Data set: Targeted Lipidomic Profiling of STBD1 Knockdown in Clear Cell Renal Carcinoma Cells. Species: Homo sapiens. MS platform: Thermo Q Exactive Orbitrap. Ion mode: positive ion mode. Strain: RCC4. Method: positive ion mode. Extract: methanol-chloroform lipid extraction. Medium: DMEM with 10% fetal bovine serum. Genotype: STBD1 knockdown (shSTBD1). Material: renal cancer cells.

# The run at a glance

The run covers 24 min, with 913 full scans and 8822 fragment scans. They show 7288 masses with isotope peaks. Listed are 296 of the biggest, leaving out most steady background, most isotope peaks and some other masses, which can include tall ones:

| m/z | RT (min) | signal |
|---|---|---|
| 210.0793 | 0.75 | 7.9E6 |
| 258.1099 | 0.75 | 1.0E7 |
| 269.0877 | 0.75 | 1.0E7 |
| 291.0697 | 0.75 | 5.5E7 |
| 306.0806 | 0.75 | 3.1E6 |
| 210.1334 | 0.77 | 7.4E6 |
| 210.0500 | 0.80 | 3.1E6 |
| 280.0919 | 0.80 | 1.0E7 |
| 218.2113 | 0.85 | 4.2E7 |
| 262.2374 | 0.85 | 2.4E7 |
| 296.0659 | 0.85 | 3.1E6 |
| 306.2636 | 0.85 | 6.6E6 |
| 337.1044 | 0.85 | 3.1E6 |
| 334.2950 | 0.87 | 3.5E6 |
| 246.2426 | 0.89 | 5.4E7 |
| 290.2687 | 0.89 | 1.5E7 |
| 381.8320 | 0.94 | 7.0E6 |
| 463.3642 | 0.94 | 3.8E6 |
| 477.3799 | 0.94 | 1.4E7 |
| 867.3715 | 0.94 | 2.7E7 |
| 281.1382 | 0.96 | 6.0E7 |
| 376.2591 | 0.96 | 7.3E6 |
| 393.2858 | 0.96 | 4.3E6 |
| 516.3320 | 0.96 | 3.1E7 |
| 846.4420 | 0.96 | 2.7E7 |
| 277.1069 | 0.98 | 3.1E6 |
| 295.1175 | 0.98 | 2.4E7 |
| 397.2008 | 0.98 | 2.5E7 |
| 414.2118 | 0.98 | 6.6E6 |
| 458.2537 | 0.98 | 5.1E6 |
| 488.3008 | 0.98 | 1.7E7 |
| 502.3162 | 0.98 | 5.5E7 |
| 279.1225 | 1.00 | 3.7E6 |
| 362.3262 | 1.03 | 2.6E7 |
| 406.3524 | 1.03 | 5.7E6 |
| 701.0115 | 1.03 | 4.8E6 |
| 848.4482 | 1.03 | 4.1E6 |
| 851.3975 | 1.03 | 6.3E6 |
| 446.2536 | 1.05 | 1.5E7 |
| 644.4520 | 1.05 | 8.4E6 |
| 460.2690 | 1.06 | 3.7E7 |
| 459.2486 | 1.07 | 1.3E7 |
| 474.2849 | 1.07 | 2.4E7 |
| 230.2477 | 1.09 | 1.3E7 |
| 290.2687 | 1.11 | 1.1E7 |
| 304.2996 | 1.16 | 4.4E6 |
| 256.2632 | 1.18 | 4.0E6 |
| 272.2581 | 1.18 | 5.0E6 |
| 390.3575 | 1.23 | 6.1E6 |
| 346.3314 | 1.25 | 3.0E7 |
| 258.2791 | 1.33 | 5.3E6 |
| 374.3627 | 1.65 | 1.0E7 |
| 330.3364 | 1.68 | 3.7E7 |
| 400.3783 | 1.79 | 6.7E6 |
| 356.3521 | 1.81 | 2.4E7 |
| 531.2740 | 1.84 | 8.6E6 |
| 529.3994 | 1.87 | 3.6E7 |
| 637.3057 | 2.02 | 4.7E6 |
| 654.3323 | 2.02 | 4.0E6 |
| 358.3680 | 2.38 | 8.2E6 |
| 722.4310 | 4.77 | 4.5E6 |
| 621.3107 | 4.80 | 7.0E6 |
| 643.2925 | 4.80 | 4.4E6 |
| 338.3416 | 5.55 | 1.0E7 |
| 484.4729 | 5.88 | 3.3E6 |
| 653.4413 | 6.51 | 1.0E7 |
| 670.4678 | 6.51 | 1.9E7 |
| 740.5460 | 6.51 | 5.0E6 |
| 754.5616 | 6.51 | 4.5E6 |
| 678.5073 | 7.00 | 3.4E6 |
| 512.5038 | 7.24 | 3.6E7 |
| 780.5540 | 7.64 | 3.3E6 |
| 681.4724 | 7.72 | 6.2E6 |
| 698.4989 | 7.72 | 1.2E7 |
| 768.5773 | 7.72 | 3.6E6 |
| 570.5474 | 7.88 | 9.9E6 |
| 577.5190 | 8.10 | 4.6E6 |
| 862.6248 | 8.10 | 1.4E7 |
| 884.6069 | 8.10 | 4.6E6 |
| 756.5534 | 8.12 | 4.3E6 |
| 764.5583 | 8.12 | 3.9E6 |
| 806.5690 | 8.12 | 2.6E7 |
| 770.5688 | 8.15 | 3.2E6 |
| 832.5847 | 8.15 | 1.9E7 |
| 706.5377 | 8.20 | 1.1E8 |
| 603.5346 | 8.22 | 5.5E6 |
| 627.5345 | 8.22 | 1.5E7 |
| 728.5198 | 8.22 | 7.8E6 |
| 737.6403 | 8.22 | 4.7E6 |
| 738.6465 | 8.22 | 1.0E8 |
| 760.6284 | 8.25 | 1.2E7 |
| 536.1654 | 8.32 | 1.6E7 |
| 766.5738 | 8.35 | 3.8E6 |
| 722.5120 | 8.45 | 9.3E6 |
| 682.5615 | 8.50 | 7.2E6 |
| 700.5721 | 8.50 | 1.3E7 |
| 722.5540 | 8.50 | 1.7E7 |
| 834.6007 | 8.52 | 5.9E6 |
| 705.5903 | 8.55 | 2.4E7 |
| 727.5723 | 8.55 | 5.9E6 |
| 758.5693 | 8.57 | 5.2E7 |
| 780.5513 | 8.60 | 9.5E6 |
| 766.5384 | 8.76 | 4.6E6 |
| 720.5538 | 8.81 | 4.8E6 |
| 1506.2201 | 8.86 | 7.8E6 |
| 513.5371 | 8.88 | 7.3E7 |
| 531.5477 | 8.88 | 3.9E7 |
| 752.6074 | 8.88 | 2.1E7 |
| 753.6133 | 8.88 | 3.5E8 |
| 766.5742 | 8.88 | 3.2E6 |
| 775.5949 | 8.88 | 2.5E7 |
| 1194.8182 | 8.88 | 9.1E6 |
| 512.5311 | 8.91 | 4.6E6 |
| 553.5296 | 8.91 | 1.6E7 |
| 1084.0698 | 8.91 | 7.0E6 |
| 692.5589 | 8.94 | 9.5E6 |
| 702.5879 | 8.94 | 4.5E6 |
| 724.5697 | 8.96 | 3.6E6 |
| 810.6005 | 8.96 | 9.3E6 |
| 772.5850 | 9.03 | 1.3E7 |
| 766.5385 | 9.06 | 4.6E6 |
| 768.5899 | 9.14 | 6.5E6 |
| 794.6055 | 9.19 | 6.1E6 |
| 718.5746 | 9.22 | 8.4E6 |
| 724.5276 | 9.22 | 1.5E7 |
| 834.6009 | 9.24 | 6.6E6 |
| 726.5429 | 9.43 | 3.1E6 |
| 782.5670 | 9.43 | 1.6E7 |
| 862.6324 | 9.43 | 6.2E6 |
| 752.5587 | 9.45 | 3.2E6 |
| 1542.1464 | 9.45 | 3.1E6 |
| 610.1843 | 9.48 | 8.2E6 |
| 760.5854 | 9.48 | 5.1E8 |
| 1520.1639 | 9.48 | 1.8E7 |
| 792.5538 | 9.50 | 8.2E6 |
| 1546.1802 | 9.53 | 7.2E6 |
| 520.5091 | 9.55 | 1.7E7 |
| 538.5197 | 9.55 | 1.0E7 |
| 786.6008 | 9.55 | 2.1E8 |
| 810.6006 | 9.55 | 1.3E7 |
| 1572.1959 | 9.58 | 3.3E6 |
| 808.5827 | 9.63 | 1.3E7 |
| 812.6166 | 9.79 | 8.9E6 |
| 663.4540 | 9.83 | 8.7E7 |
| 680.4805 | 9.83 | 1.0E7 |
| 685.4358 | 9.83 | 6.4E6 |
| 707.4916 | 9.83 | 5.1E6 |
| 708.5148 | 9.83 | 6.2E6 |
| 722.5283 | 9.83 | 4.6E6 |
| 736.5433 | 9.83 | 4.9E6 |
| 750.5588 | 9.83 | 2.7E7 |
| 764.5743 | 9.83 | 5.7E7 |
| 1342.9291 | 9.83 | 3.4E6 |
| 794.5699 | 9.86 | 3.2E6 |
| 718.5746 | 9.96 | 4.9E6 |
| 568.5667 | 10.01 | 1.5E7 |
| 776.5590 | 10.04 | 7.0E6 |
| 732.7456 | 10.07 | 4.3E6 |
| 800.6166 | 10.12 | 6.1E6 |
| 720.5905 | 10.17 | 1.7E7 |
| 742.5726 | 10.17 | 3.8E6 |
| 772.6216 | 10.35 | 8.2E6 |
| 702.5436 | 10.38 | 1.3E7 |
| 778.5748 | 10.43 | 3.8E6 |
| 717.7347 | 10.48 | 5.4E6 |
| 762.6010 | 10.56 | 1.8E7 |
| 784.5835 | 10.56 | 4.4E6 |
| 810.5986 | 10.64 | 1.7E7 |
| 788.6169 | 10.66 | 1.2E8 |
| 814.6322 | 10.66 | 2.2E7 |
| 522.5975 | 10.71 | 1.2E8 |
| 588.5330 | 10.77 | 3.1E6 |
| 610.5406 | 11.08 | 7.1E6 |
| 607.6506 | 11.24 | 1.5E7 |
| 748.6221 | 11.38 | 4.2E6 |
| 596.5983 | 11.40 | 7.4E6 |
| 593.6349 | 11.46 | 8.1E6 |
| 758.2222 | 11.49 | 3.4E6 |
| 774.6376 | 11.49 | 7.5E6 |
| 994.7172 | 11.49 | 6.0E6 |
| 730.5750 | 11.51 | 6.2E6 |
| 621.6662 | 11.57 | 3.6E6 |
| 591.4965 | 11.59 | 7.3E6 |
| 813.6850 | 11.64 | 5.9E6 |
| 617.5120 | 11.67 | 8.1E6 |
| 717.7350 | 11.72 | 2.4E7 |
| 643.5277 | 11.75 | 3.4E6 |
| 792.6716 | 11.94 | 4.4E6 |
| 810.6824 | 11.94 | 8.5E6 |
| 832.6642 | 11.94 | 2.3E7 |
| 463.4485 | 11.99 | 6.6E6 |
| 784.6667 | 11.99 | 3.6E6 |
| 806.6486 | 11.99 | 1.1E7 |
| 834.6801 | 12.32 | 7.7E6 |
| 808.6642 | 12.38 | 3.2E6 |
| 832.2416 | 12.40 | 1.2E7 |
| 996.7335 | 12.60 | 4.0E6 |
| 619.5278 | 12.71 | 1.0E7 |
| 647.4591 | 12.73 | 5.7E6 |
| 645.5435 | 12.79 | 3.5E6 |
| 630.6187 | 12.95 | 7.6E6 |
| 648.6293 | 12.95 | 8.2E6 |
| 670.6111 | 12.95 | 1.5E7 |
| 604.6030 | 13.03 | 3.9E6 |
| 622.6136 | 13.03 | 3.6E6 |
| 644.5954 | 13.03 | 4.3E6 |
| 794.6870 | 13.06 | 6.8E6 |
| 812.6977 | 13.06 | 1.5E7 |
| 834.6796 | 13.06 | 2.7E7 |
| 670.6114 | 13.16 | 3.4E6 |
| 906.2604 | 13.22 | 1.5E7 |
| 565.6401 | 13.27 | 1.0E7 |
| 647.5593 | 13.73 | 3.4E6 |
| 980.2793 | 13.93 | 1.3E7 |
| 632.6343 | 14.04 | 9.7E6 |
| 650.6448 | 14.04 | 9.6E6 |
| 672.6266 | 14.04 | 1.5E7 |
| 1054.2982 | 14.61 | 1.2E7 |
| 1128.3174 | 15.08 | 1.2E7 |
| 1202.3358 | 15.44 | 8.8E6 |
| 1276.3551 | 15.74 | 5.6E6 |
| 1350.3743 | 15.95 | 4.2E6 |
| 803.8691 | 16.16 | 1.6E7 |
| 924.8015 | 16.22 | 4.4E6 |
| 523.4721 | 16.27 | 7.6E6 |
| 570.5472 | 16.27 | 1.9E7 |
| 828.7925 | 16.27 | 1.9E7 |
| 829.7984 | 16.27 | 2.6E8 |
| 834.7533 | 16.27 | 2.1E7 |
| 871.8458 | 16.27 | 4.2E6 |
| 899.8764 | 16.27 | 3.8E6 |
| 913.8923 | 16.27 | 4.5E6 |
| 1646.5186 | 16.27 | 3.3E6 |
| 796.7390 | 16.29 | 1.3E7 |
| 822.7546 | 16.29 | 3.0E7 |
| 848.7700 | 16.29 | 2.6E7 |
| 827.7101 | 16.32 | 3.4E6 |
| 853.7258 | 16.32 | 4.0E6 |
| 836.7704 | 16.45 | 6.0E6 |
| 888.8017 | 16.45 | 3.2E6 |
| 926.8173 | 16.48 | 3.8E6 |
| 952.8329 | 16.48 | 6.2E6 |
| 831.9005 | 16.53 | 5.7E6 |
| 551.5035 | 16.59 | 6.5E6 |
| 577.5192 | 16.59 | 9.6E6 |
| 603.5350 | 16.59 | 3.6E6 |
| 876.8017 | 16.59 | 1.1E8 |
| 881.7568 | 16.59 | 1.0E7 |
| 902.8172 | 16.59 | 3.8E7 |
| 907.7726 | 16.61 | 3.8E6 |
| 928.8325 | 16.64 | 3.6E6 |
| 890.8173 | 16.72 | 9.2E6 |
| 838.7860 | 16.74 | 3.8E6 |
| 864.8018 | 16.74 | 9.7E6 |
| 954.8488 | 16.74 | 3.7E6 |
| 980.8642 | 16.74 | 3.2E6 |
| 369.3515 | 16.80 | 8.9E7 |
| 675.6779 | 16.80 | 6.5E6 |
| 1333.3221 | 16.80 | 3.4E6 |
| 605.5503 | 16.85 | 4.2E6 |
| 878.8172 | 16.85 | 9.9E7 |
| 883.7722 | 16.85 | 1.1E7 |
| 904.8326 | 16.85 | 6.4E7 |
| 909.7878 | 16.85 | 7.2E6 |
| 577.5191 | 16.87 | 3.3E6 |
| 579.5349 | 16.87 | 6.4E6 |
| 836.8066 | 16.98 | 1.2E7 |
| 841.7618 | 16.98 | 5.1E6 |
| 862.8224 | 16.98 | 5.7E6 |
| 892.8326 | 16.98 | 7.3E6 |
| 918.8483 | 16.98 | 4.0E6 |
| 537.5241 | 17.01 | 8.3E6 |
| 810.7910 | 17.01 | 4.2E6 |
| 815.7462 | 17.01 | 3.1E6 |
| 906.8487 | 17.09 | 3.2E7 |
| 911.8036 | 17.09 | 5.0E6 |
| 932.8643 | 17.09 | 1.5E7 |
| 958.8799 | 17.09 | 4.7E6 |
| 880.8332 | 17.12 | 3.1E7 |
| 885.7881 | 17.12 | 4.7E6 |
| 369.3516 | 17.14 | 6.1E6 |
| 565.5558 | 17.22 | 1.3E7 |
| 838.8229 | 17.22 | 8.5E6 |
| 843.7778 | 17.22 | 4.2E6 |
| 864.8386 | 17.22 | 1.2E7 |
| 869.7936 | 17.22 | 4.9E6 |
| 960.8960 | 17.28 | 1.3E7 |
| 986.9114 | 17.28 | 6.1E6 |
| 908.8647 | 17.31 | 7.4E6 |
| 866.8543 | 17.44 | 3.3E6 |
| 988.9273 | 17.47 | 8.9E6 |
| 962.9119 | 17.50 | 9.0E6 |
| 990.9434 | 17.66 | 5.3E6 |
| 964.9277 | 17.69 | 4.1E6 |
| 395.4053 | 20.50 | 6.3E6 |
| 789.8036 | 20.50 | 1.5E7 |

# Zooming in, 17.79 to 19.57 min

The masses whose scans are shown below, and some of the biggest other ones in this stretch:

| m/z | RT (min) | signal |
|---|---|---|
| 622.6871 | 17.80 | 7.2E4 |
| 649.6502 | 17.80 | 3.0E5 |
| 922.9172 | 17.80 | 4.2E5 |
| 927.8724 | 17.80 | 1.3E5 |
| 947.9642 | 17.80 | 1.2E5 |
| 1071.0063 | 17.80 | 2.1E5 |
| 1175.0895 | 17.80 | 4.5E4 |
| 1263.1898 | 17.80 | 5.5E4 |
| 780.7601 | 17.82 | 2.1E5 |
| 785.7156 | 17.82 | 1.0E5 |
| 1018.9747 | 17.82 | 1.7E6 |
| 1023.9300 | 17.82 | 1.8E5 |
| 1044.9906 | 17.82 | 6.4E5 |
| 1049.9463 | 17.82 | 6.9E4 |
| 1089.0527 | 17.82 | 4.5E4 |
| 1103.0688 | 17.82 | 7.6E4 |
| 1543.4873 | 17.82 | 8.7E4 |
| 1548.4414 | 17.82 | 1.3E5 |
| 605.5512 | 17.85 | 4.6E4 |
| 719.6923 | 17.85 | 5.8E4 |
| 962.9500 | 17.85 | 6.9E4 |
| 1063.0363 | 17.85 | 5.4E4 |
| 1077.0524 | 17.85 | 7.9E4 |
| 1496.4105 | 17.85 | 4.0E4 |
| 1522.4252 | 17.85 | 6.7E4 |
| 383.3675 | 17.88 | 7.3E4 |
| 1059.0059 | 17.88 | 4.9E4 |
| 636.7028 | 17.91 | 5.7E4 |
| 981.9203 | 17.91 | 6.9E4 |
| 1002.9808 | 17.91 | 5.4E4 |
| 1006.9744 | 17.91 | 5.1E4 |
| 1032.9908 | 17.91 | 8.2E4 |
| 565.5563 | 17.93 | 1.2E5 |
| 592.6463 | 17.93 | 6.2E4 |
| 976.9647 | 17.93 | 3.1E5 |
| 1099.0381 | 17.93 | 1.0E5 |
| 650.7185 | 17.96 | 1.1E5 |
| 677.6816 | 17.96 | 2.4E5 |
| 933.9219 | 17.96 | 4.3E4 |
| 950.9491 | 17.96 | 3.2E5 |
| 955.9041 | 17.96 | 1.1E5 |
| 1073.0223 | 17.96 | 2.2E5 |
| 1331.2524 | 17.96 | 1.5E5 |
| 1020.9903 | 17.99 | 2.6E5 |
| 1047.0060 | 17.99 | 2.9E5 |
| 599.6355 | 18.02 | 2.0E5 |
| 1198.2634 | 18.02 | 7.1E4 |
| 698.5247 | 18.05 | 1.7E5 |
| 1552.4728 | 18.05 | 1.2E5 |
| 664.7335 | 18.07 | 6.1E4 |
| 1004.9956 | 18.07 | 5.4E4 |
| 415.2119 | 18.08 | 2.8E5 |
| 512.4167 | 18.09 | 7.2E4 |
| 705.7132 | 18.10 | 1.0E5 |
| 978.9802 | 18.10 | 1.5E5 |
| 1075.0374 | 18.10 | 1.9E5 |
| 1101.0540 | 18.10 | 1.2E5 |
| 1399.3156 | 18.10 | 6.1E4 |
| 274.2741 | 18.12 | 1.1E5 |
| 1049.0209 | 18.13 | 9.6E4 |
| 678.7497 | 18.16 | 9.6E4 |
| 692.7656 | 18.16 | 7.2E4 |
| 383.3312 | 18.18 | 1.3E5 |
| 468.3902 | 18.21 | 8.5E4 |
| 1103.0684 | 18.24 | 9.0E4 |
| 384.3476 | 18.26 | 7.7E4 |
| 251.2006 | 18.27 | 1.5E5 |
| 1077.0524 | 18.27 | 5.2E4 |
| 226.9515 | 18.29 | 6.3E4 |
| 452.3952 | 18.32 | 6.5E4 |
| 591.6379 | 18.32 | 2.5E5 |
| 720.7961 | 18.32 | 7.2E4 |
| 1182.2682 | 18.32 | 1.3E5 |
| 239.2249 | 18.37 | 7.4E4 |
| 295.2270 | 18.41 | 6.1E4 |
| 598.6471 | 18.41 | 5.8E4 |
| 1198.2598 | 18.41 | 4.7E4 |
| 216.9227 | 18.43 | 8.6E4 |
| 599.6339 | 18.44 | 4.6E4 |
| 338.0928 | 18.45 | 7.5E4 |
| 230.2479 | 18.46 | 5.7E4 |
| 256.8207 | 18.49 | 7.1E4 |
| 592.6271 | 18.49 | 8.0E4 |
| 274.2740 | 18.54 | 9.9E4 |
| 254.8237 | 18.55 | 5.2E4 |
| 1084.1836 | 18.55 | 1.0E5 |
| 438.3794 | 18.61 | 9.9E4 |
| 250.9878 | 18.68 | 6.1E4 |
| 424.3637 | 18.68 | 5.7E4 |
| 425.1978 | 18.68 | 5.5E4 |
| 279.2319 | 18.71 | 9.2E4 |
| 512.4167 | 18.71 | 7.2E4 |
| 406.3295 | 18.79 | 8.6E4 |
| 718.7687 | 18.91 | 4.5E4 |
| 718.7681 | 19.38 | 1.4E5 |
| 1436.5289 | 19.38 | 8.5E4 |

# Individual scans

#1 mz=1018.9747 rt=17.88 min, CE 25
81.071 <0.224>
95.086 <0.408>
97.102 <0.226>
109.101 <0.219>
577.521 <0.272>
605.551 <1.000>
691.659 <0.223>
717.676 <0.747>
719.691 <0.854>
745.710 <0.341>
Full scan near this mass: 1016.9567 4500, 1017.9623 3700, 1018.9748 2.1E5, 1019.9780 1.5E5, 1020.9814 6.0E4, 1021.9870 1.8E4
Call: Lipid: TG 62:1 (C65H124O6, [M+NH4]+).
Fragment ions:
- 81.071: C6H9+
- 95.086: C7H11+
- 97.102: C7H13+
- 109.101: C8H13+
- 577.521: C37H69O4+
- 745.710: C49H93O4+

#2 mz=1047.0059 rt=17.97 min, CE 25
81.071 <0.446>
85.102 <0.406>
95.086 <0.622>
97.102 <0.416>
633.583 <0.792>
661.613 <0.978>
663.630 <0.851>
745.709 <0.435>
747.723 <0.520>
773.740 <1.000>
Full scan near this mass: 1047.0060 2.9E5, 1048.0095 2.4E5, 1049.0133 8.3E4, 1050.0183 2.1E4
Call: Best ion formula, uncertain: C67H132NO6+.
Fragment ions:
- 81.071: C6H9+
- 85.102: C6H13+
- 95.086: C7H11+
- 97.102: C7H13+
- 633.583: C41H77O4+
- 663.630: C43H83O4+
- 745.709: C49H93O4+
- 773.740: C51H97O4+

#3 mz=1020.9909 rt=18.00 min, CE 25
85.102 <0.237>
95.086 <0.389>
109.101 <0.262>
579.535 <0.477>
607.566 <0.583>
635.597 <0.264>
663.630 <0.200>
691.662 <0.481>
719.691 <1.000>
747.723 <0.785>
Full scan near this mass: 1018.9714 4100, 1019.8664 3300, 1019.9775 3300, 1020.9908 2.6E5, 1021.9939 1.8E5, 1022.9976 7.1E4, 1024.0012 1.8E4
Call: Level 3: TG 62:0 | C65H126O6 | [M+NH4]+.
Fragment ions:
- 85.102: C6H13+
- 95.086: C7H11+
- 109.101: C8H13+
- 663.630: C43H83O4+
- 691.662: C45H87O4+

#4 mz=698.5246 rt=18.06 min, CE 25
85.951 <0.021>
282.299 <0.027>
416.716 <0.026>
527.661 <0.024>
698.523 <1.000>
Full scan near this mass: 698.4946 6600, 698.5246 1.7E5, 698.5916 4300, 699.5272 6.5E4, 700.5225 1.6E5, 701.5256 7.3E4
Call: Reads as inorganic or metal-containing ion.

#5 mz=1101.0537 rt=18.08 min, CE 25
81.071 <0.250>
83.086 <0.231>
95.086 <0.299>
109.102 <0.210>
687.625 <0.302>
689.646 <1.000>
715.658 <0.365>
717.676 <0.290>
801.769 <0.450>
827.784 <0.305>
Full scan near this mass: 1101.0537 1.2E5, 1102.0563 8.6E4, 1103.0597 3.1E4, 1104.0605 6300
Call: Best ion formula, uncertain: C71H138NO6+.
Fragment ions:
- 81.071: C6H9+
- 83.086: C6H11+
- 95.086: C7H11+
- 109.102: C8H13+
- 689.646: C45H85O4+

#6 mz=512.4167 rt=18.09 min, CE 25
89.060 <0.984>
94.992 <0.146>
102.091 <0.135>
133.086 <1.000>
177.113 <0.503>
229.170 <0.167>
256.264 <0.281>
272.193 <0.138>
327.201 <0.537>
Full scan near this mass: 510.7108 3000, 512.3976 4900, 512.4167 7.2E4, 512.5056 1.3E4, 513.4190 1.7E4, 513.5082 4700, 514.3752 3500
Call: The ion is C26H58NO8+. Class: Organooxygen compounds.
Fragment ions:
- 89.060: C4H9O2+
- 133.086: C6H13O3+
- 177.113: C8H17O4+
- 256.264: C16H34NO+

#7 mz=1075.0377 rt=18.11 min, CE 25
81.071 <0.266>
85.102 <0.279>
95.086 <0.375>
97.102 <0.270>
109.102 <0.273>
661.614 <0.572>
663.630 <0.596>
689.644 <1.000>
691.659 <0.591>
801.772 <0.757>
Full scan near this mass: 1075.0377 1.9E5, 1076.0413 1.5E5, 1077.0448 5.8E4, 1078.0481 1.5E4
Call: Best ion formula, uncertain: C69H136NO6+. Class: Glycerolipids.
Fragment ions:
- 81.071: C6H9+
- 85.102: C6H13+
- 95.086: C7H11+
- 97.102: C7H13+
- 109.102: C8H13+
- 661.614: C43H81O4+
- 663.630: C43H83O4+
- 801.772: C53H101O4+

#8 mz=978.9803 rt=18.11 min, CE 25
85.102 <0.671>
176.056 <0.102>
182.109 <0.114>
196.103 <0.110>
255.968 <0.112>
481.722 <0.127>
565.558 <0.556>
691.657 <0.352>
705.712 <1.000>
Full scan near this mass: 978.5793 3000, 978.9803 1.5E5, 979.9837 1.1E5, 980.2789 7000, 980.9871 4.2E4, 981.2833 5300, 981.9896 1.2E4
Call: Best ion formula, uncertain: C63H128NO5+.

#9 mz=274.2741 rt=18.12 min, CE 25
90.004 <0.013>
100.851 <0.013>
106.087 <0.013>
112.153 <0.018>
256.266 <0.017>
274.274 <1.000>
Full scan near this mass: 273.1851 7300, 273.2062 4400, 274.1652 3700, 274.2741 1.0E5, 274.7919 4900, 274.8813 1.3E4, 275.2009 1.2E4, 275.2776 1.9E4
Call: The ion is C16H36NO2+.

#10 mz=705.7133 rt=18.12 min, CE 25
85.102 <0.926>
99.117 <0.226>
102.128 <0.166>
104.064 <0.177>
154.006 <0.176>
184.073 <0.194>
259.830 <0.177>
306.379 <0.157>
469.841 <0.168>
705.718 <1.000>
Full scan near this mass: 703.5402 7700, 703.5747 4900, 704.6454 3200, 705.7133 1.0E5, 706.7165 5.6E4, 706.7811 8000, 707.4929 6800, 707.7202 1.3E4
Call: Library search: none. No formula scored well. Low-mass fragments fit 102.128 C6H16N+, 99.117 C7H15+, 85.102 C6H13+.

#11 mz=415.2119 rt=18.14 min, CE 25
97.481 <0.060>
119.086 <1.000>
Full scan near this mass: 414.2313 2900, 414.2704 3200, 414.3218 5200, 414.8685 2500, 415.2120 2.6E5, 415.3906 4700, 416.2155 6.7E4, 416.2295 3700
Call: Best ion formula, uncertain: C24H31O6+. This scan alone may not settle the call.
Fragment ions:
- 119.086: C9H11+
Possible structures (probability):
- Schizandrin, COc1cc2c(c(OC)c1OC)-c1c(cc(OC)c(OC)c1OC)CC(C)(O)C(C)C2 as [M+H-H2O]+, p=0.28
- CCc1ccc(C2OC3COC(c4ccc(CC)cc4)OC3C(C(O)CO)O2)cc1 as [M+H]+, p=0.07
- Dimethyldibenzylidene sorbitol, Cc1ccc(C2OC3COC(c4ccc(C)c(C)c4)OC3C(C(O)CO)O2)cc1C as [M+H]+, p=0.05
- not listed, p=0.60

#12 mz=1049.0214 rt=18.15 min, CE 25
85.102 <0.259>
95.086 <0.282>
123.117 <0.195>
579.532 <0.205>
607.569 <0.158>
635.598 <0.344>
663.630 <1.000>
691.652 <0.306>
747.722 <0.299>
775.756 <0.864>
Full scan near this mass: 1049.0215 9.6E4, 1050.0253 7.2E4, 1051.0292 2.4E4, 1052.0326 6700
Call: The ion is C67H134NO6+. Class: Glycerolipids.
Fragment ions:
- 85.102: C6H13+
- 95.086: C7H11+
- 123.117: C9H15+
- 607.569: C39H75O4+
- 663.630: C43H83O4+
- 775.756: C51H99O4+

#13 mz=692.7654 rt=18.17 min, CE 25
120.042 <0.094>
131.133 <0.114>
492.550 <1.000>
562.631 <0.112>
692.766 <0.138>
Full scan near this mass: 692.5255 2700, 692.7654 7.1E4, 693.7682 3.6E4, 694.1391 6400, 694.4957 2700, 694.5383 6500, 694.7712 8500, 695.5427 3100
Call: Reads as inorganic or metal-containing ion.

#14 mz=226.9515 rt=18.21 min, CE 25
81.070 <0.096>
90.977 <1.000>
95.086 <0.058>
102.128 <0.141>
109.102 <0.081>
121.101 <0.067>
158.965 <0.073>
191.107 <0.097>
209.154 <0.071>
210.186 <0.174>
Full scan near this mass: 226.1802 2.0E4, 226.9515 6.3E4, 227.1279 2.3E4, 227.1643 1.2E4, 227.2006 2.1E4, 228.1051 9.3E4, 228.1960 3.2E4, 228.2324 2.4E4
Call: Reads as salt cluster ion. The spectrum may be mixed.

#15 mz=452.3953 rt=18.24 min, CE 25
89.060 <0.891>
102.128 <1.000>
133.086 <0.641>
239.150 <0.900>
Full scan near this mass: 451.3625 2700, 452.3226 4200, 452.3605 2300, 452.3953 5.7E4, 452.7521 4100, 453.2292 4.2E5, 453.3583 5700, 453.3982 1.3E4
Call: Best ion formula, uncertain: C24H54NO6+.
Fragment ions:
- 239.150: C10H23O6+

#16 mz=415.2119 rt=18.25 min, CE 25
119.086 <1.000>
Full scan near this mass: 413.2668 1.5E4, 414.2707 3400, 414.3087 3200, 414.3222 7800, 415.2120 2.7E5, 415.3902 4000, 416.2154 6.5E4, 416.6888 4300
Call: Best ion formula, uncertain: C24H31O6+.
Fragment ions:
- 119.086: C9H11+
Possible structures for C24H30O6 [M+H]+ (probability):
- Dimethyldibenzylidene sorbitol, Cc1ccc(C2OC3COC(c4ccc(C)c(C)c4)OC3C(C(O)CO)O2)cc1C, p=0.28
- CCc1ccc(C2OC3COC(c4ccc(CC)cc4)OC3C(C(O)CO)O2)cc1, p=0.04
- not listed, p=0.68

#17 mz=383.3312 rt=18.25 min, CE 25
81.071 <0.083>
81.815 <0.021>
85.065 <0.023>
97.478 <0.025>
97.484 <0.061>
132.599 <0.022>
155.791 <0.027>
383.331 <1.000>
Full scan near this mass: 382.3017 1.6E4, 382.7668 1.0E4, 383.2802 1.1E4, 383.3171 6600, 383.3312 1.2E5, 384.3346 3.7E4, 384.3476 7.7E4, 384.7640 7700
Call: The ion is C27H43O+. This scan alone may not settle the call.

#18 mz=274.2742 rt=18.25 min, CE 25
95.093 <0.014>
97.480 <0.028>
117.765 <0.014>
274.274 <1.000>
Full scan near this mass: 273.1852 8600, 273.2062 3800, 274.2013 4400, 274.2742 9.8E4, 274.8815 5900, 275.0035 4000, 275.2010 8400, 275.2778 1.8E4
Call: Best ion formula, uncertain: C16H36NO2+. This scan alone may not settle the call.

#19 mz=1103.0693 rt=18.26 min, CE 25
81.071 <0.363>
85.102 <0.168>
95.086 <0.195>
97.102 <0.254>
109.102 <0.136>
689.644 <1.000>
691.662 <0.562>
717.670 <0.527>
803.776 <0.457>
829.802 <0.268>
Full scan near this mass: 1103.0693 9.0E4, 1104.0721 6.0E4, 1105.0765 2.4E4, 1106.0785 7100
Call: Best ion formula, uncertain: C71H140NO6+. This scan alone may not settle the call.
Fragment ions:
- 81.071: C6H9+
- 85.102: C6H13+
- 95.086: C7H11+
- 97.102: C7H13+
- 109.102: C8H13+
- 691.662: C45H87O4+

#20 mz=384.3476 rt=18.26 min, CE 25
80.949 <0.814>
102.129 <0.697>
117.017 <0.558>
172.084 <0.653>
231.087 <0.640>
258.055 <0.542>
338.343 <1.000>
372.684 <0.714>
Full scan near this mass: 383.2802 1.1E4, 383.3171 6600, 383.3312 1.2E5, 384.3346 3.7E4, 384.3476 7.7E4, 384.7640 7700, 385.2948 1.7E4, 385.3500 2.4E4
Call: Best ion formula, uncertain: C23H46NO3+.

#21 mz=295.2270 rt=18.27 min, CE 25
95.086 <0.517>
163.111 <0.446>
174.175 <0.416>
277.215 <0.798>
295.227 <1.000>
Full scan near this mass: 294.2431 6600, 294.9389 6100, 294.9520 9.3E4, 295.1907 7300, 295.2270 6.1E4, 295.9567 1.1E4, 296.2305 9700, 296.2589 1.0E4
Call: Best ion formula, uncertain: C18H31O3+. The spectrum may be mixed.

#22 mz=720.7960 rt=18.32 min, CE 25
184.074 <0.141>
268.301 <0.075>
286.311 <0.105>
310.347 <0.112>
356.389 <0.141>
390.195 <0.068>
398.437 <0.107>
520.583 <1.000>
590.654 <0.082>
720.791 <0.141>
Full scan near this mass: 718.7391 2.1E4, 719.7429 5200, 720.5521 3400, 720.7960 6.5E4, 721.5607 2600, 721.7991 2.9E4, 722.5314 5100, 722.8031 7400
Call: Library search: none. Candidate ion formulas, none certain: C49H102NO+ 0.90. Under C49H102NO+: fragment formulas: 520.583 C36H74N+, 398.437 C26H56NO+, 356.389 C23H50NO+, 268.301 C18H38N+.

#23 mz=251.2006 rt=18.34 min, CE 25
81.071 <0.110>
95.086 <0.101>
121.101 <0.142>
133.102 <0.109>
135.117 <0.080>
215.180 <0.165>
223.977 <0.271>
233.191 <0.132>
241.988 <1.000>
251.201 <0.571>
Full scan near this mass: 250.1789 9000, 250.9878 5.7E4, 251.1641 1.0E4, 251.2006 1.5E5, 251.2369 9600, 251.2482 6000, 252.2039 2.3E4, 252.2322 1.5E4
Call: The ion is C16H27O2+.

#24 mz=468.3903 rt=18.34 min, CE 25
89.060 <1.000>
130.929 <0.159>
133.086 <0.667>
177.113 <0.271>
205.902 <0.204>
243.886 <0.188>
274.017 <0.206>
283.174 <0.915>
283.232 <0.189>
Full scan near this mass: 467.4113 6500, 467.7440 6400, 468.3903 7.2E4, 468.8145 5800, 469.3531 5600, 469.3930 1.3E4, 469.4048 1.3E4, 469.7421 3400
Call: C24H54NO7+; most likely C24H50O7 as [M+NH4]+. No structure assigned. This scan alone may not settle the call.
Possible structures for C24H50O7 [M+NH4]+ (probability):
- Hexaethylene glycol monododecyl ether, CCCCCCCCCCCCOCCOCCOCCOCCOCCOCCO, p=0.26
- not listed, p=0.74

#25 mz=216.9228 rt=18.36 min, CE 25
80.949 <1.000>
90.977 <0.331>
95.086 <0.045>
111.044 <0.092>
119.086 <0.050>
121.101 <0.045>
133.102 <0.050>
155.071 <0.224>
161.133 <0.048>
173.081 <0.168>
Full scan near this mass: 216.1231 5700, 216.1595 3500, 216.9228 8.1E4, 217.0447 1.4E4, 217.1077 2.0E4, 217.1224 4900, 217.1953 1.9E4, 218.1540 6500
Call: Likely salt cluster ion: C2H2O4ClNa4+.

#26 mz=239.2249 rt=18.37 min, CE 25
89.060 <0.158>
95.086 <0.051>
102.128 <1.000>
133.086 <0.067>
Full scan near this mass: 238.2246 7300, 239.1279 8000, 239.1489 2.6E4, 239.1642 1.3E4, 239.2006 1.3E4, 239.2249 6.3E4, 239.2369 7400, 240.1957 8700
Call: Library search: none. No formula scored well. Low-mass fragments fit 102.128 C6H16N+. The spectrum may be mixed.

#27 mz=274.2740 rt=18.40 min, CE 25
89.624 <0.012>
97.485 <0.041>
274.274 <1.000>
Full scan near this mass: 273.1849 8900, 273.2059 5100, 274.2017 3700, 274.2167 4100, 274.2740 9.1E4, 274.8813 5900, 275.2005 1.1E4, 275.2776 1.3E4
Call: Best ion formula, uncertain: C16H36NO2+. This scan alone may not settle the call.

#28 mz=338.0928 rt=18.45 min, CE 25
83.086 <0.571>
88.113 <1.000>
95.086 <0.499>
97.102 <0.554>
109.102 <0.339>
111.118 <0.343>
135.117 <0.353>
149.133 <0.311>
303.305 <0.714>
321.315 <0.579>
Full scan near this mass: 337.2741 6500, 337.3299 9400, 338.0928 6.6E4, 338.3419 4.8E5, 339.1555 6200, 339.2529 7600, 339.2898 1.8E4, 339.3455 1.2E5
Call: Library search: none. No formula scored well. Low-mass fragments fit 135.117 C10H15+, 111.118 C8H15+, 109.102 C8H13+, 97.102 C7H13+, 95.086 C7H11+, 88.113 C5H14N+, 83.086 C6H11+. The spectrum may be mixed.

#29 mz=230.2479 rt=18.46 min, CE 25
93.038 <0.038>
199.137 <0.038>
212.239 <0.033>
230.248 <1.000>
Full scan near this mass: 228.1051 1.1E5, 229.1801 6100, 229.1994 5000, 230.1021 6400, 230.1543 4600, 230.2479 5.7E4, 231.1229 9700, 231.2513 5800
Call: Best ion formula, uncertain: C14H32NO+.

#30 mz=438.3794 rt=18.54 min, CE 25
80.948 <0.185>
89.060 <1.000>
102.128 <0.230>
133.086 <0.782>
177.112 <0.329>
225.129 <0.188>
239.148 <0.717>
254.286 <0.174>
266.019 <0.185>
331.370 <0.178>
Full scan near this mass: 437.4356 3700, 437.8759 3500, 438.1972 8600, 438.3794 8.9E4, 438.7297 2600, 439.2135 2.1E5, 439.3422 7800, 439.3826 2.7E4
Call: Best ion formula, uncertain: C23H52NO6+. This scan alone may not settle the call.

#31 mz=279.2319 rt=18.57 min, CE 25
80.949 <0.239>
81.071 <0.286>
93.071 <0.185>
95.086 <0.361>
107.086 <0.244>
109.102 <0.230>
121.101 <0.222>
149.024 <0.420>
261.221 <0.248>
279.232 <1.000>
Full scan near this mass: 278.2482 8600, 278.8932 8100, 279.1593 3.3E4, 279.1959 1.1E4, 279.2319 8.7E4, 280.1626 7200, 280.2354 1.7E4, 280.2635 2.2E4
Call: The ion is C18H31O2+. Class: Fatty Acyls.
Fragment ions:
- 81.071: C6H9+
- 93.071: C7H9+
- 95.086: C7H11+
- 107.086: C8H11+
- 109.102: C8H13+
- 121.101: C9H13+
- 279.232: precursor

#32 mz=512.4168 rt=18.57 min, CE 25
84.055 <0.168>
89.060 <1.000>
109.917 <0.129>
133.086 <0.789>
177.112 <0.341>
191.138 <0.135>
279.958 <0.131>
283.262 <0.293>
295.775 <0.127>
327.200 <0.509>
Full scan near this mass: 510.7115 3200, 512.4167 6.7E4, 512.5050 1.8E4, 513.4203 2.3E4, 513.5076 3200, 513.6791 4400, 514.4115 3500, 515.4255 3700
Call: C26H58NO8+; most likely C26H54O8 as [M+NH4]+. No structure assigned. This scan alone may not settle the call.
Fragment ions:
- 89.060: C4H9O2+
- 133.086: C6H13O3+
- 177.112: C8H17O4+
Possible structures for C26H54O8 [M+NH4]+ (probability):
- Dodecylheptaglycol, CCCCCCCCCCCCOCCOCCOCCOCCOCCOCCOCCO, p=0.34
- CCCCCCOCCOCCOCCOCCOCCOCCOCCOCCCCCC, p=0.09
- CCCCCCCOCCOCCOCCOCCOCCOCCOCCOCCCCC, p=0.07
- not listed, p=0.50

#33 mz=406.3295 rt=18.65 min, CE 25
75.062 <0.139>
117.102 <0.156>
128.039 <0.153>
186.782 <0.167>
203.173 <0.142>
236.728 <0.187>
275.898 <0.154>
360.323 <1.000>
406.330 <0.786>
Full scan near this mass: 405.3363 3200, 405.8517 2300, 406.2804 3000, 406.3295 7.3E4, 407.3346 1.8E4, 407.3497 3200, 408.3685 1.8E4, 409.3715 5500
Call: Best ion formula, uncertain: C23H45NNaO3+. This scan alone may not settle the call.

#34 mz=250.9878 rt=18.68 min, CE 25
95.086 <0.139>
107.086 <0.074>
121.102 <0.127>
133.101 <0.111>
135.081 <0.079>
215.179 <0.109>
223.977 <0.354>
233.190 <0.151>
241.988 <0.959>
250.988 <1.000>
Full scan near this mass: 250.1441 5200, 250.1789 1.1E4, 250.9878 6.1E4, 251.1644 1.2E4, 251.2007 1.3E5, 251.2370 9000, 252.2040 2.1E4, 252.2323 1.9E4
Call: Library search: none. No formula scored well. Mass differences fit HCN to 223.977. The spectrum may be mixed.

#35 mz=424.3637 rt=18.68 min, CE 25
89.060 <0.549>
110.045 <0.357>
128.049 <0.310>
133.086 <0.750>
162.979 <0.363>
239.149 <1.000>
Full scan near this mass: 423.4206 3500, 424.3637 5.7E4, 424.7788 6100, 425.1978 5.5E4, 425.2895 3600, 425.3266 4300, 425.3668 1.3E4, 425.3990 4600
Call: The ion is C22H50NO6+.

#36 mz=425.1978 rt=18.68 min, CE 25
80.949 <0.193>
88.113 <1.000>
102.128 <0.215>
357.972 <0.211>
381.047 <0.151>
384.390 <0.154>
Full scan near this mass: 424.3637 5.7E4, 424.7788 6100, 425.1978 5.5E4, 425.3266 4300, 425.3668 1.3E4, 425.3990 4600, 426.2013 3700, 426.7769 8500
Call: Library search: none. Candidate ion formulas, none certain: C26H25N4O2+ 0.09. Low-mass fragments fit 102.128 C6H16N+, 88.113 C5H14N+.

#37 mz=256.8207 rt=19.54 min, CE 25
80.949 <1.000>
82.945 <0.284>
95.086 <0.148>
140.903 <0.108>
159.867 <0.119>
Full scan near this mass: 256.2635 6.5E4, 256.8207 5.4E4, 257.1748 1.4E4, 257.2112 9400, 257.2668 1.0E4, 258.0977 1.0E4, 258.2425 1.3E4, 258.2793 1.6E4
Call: Reads as inorganic or metal-containing ion. This scan alone may not settle the call.

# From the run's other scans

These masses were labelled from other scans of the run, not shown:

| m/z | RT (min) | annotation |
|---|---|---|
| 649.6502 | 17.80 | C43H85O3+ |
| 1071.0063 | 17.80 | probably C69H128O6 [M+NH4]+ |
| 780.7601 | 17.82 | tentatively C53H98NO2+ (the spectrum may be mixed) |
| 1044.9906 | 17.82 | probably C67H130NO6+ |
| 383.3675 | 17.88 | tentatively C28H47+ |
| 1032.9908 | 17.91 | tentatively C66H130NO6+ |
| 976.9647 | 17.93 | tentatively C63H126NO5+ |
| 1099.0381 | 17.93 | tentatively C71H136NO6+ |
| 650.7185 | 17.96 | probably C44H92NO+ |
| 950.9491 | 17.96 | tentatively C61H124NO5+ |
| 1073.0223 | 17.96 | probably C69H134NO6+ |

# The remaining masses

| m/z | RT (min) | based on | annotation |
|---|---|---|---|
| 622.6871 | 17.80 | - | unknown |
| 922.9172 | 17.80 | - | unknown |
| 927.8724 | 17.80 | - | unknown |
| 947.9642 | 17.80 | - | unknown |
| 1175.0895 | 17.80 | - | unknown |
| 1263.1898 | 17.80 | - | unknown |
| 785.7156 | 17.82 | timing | probably [M+Na]+ of the molecule that gives 780.7601 (tentatively C53H94O2) |
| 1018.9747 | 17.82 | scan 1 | TG 62:1, C65H124O6 [M+NH4]+ |
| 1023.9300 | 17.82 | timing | probably [M+Na]+ of the molecule that gives 1018.9747 (TG 62:1) |
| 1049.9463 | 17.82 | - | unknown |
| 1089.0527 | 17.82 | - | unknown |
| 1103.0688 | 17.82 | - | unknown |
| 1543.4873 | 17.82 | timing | probably [2M+NH4]+ of the molecule that gives 780.7601 (tentatively C53H94O2) |
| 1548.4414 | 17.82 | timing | probably [2M+Na]+ of the molecule that gives 780.7601 (tentatively C53H94O2) |
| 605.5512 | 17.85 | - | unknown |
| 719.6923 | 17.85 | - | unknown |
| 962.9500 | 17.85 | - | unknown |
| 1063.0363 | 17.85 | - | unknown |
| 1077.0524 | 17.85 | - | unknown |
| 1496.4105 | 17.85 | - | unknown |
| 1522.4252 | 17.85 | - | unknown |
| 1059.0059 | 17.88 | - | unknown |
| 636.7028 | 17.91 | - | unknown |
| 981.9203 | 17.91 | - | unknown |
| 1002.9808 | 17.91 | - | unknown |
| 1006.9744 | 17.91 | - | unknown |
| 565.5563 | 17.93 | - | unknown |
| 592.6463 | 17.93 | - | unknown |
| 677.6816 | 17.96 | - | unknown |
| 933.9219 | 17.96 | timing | probably [M+H]+ of the molecule that gives 950.9491 (tentatively C61H120O5) |
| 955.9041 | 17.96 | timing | probably [M+Na]+ of the molecule that gives 950.9491 (tentatively C61H120O5) |
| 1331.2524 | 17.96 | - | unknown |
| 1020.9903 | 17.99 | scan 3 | TG 62:0, C65H126O6 [M+NH4]+ |
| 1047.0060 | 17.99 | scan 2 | tentatively C67H132NO6+ |
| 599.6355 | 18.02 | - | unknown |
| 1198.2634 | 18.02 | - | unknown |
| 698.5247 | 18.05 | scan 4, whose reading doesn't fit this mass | unknown |
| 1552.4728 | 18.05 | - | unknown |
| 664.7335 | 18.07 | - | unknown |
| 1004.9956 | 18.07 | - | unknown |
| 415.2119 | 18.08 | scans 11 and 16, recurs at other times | tentatively C24H31O6+ (perhaps background, or a peak's tail) |
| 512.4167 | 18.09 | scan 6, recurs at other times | C26H58NO8+ (perhaps background, or a peak's tail) |
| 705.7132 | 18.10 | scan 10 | unknown |
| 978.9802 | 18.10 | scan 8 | tentatively C63H128NO5+ |
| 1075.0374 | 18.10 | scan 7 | tentatively C69H136NO6+ |
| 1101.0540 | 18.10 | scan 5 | tentatively C71H138NO6+ |
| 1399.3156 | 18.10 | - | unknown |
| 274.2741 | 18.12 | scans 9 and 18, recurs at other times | probably C16H36NO2+ (perhaps background, or a peak's tail) |
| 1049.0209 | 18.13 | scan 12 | C67H134NO6+ |
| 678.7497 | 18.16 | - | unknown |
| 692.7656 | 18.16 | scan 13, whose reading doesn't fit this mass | unknown |
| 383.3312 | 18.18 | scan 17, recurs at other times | probably C27H43O+ (perhaps background, or a peak's tail) |
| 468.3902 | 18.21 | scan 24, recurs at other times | probably C24H50O7 [M+NH4]+ (perhaps background, or a peak's tail) |
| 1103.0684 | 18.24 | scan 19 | tentatively C71H140NO6+ |
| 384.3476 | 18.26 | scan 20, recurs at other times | tentatively C23H46NO3+ (perhaps background, or a peak's tail) |
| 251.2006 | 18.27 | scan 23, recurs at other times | probably C16H27O2+ (perhaps background, or a peak's tail) |
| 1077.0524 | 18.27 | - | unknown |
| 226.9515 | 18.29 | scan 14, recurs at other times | probably a salt cluster ion (perhaps background, or a peak's tail) |
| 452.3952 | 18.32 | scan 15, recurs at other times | tentatively C24H54NO6+ (perhaps background, or a peak's tail) |
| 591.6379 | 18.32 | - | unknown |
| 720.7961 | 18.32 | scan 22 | unknown |
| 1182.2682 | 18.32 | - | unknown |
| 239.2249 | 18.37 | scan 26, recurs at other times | unknown (perhaps background, or a peak's tail) |
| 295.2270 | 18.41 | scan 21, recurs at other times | tentatively C18H31O3+ (the spectrum may be mixed) (perhaps background, or a peak's tail) |
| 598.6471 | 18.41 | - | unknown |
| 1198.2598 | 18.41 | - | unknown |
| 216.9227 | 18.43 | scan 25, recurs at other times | probably a salt cluster ion (perhaps background, or a peak's tail) |
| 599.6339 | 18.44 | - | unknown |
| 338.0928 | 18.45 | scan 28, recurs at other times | unknown (perhaps background, or a peak's tail) |
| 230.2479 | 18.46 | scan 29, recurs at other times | tentatively C14H32NO+ (perhaps background, or a peak's tail) |
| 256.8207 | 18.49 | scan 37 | probably an inorganic or metal-containing ion |
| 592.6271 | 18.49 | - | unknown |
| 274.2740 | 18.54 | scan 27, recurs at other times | tentatively C16H36NO2+ (perhaps background, or a peak's tail) |
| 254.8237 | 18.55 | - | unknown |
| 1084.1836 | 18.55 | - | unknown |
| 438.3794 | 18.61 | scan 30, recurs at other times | tentatively C23H52NO6+ (perhaps background, or a peak's tail) |
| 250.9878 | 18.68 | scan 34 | unknown |
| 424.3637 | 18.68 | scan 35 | probably C22H50NO6+ |
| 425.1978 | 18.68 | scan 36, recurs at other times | unknown (perhaps background, or a peak's tail) |
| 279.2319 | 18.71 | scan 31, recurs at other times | C18H31O2+ (perhaps background, or a peak's tail) |
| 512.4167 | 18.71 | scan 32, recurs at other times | probably C26H54O8 [M+NH4]+ (perhaps background, or a peak's tail) |
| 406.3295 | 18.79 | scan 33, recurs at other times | tentatively C23H45NNaO3+ (perhaps background, or a peak's tail) |
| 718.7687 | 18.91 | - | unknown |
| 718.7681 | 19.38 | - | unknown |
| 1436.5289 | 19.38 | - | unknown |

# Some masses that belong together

- At 17.82 min, 2 masses probably come from one molecule, TG 62:1 (C65H124O6): 1018.9747 [M+NH4]+ and 1023.9300 [M+Na]+.
- At 17.82 min, 4 masses probably come from one molecule, C53H94O2: 780.7601 [M+NH4]+, 785.7156 [M+Na]+, 1548.4414 [2M+Na]+ and 1543.4873 [2M+NH4]+.
- At 17.96 min, 3 masses probably come from one molecule, C61H120O5: 950.9491 [M+NH4]+, 933.9219 [M+H]+ and 955.9041 [M+Na]+.